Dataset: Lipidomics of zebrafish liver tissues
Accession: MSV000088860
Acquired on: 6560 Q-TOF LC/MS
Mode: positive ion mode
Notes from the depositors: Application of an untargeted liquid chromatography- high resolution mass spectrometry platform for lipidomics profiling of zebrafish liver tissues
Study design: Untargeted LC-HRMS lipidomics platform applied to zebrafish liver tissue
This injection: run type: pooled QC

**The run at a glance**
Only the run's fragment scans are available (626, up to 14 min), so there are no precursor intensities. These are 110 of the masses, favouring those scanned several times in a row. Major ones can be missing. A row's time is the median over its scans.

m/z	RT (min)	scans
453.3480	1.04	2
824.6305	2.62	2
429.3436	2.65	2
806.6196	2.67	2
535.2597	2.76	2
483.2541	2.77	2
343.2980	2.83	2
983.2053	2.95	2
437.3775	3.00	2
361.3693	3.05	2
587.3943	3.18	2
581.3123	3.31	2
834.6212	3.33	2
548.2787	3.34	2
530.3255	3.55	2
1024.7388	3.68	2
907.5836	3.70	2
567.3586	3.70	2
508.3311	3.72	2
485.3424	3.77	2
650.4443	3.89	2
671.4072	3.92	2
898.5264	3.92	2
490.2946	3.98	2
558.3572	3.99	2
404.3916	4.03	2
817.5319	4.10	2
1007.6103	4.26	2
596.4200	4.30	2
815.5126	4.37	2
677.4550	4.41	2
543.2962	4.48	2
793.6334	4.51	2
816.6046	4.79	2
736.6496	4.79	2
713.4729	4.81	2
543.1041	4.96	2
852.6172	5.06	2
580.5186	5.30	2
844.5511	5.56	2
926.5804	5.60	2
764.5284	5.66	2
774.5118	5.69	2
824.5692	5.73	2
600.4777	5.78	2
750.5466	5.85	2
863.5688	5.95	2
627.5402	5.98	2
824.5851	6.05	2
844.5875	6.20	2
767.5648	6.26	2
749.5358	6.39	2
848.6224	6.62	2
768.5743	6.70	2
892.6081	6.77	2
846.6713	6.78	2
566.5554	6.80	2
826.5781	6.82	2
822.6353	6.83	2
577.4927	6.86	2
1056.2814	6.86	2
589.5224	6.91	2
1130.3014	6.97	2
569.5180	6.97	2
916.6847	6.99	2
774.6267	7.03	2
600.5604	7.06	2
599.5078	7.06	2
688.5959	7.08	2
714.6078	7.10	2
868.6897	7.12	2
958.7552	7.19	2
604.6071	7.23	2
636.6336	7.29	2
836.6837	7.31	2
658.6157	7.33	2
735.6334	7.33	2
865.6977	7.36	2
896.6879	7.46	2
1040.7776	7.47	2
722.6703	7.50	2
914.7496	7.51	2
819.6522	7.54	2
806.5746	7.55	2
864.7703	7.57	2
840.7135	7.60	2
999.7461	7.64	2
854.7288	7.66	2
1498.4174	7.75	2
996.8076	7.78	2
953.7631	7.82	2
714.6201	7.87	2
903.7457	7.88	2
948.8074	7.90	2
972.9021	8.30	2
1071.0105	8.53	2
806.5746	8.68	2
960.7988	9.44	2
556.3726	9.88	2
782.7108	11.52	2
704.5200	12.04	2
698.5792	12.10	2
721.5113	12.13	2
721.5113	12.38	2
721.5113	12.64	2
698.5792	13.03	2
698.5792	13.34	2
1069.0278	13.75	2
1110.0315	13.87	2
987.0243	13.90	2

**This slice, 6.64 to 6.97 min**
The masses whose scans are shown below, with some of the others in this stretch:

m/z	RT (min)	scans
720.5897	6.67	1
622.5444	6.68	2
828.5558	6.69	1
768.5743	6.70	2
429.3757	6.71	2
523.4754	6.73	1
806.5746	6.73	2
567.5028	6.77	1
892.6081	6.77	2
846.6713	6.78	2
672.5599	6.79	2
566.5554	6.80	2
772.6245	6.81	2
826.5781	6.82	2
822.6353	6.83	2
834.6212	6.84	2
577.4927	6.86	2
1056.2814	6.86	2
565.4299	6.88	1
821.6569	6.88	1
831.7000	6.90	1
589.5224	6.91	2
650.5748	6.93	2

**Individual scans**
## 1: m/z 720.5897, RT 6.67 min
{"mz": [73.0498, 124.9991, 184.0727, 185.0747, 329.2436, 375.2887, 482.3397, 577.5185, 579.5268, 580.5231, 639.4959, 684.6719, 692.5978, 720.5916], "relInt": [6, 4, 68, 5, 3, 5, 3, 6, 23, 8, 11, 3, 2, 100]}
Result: Likely formula C40H82NO7P ([M+H]+, ion C40H83NO7P+). Class: Glycerophospholipids.

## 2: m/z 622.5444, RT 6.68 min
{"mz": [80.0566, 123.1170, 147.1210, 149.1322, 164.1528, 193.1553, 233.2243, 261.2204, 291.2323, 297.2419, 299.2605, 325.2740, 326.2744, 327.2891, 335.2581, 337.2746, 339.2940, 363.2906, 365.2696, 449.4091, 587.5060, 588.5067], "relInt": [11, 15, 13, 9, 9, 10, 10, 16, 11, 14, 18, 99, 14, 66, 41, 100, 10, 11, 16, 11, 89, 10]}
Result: Fragments are those of a diacylglycerol. Mass fits DG 35:3, C38H68O5, as [M+NH4]+.

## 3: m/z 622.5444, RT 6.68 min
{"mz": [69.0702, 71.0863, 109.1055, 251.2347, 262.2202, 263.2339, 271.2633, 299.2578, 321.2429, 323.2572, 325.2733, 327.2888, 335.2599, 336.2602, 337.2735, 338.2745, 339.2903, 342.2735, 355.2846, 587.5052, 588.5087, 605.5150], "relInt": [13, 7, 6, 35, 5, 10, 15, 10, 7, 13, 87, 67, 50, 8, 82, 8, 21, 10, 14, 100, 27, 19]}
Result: The ion is C38H72NO5+. Class: Glycerolipids.

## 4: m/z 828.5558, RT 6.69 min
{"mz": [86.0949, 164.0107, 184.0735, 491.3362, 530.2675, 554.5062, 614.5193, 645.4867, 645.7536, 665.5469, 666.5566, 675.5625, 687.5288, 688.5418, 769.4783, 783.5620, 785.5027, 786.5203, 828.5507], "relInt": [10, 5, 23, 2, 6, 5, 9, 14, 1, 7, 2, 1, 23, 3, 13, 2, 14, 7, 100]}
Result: Ion formula probably C46H80NNaO8P+.

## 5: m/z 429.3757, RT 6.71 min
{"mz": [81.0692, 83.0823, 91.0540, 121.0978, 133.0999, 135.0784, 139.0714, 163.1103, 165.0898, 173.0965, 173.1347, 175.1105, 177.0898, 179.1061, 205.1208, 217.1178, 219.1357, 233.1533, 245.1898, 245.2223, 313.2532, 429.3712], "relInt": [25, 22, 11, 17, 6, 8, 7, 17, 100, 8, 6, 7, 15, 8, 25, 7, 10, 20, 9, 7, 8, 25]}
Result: Likely formula C29H48O2 ([M+H]+, ion C29H49O2+). Class: Prenol lipids.

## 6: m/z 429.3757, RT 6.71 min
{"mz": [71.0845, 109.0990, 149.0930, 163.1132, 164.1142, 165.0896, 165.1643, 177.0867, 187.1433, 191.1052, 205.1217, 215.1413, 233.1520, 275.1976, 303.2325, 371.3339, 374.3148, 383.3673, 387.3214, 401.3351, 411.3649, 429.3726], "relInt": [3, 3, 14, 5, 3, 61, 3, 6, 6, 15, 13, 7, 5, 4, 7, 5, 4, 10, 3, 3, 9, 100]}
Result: The ion is C29H49O2+. A better scan would help confirm this.

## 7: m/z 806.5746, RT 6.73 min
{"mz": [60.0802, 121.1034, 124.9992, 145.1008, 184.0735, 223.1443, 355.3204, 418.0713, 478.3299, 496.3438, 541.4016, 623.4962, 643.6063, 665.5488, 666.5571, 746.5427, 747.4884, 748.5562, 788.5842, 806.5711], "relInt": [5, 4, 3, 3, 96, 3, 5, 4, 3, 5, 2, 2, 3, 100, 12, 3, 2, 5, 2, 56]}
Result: Ion formula probably C46H81NO8P+. Class: Glycerophospholipids.

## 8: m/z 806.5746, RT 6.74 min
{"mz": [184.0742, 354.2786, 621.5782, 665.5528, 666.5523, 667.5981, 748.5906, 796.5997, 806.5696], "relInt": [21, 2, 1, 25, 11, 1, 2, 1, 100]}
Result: Ion formula probably C46H81NO8P+. Class: Glycerophospholipids.

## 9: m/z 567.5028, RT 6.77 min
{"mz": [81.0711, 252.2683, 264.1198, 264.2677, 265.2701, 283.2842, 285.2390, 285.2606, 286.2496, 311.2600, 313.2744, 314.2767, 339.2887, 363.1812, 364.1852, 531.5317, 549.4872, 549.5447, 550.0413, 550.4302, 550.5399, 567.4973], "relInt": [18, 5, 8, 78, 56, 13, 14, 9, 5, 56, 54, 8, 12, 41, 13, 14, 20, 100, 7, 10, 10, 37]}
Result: Ion formula probably C35H67O5+. This ion alone may not settle the call. Some main peaks are unassigned, so the spectrum may be mixed.

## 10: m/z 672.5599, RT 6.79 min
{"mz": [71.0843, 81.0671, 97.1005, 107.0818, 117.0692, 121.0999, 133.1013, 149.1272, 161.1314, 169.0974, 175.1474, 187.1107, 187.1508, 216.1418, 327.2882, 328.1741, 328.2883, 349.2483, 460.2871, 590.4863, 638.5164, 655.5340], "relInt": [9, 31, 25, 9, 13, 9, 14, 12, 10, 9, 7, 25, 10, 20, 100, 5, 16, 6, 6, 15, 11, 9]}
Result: Ion formula probably C42H74NO5+.

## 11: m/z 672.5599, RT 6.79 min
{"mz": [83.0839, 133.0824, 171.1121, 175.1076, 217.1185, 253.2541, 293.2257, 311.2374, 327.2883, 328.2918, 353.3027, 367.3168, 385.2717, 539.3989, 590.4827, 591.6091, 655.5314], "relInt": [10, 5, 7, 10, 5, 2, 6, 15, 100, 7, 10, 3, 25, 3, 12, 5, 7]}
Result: Ion formula probably C42H74NO5+.

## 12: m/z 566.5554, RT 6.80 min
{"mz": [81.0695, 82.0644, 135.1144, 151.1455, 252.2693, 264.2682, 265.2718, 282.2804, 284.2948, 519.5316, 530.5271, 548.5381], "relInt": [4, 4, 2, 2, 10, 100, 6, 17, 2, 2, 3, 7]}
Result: Lipid: Cer 18:1;O2/18:0 (C36H71NO3, [M+H]+).

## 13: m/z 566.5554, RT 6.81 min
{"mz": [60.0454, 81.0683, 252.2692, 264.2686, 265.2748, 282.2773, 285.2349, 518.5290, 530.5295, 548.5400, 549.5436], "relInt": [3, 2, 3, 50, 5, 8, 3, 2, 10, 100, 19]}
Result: Lipid: Cer 18:1;O2/18:0 (C36H71NO3, [M+H]+).

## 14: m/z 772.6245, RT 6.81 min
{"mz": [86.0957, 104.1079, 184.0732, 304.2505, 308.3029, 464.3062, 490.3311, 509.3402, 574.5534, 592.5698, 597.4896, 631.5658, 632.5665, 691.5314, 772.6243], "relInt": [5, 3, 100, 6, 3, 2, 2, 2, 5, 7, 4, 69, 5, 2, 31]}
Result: Lipid: PC O-36:2 (C44H86NO7P, [M+H]+).

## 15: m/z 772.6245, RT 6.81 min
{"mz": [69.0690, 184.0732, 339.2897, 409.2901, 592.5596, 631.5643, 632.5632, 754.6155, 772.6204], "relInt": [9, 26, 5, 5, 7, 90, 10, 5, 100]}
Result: Ion formula probably C44H87NO7P+. A better scan would help confirm this.

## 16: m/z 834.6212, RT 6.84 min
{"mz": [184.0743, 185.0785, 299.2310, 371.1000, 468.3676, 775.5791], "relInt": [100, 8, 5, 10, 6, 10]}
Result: Ion formula probably C47H90KNO6P+. This ion alone may not settle the call.

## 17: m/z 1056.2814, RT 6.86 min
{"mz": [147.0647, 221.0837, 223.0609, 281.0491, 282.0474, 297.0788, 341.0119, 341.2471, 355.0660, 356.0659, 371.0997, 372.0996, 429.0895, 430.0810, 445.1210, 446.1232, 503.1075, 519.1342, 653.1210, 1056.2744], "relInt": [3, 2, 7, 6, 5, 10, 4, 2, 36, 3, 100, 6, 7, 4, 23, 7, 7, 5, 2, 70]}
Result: Reads as siloxane background ion.

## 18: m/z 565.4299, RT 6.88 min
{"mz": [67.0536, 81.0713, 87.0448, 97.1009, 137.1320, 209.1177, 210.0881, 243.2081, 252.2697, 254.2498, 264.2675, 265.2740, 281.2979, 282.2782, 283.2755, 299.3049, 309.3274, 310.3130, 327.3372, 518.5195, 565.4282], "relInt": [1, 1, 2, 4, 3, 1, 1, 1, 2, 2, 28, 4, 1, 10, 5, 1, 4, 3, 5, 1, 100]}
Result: Ion formula probably C32H62NaO4S+. This ion alone may not settle the call.

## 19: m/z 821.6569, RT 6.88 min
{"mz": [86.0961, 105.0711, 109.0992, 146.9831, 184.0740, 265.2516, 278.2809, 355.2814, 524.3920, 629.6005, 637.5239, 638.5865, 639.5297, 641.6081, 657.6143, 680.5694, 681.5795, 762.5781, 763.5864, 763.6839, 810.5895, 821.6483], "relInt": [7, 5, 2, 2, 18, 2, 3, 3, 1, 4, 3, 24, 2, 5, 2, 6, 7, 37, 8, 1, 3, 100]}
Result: Likely formula C46H91N2O6P ([M+Na]+, ion C46H91N2NaO6P+).

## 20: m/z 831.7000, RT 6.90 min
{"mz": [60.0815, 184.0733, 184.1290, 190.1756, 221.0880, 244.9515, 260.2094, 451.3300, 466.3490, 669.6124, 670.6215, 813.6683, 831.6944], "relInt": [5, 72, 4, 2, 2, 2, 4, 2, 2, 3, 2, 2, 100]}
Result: Likely formula C47H95N2O7P ([M+H]+, ion C47H96N2O7P+).

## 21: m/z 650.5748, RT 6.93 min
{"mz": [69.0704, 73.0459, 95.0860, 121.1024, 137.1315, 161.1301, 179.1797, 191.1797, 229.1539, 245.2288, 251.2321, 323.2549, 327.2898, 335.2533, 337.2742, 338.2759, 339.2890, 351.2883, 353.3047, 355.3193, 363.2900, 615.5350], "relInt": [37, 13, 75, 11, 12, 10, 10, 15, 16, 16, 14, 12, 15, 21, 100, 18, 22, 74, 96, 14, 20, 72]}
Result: Level 3: DG 37:3 | C40H72O5 | [M+NH4]+.

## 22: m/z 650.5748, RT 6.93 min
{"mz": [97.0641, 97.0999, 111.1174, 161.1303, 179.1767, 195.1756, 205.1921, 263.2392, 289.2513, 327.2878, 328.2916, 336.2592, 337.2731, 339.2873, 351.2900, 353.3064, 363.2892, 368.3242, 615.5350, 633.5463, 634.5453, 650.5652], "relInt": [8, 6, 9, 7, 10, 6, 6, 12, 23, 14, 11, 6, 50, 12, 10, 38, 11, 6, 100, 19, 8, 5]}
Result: [M+NH4]+ of DG 18:2_19:1, C40H72O5 (rule-based lipid annotation).

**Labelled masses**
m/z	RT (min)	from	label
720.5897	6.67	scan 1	probably C40H82NO7P [M+H]+
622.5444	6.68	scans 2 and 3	DG 35:3, C38H68O5 [M+NH4]+
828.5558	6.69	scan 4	tentatively C46H80NNaO8P+
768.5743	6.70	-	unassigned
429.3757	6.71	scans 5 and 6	probably C29H48O2 [M+H]+
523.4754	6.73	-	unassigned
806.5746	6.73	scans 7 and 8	tentatively C46H81NO8P+
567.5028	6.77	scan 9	tentatively C35H67O5+ (the spectrum may be mixed)
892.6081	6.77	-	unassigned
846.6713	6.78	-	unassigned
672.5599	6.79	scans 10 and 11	tentatively C42H74NO5+
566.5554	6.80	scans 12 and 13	Cer 18:1;O2/18:0, C36H71NO3 [M+H]+
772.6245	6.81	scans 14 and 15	PC O-36:2, C44H86NO7P [M+H]+
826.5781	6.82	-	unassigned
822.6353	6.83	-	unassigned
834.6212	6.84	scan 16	tentatively C47H90KNO6P+
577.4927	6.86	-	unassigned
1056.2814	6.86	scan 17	probably a siloxane background ion
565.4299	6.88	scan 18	tentatively C32H62NaO4S+
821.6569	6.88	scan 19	probably C46H91N2O6P [M+Na]+
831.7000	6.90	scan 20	probably C47H95N2O7P [M+H]+
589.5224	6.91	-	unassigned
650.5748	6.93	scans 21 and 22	DG 37:3, C40H72O5 [M+NH4]+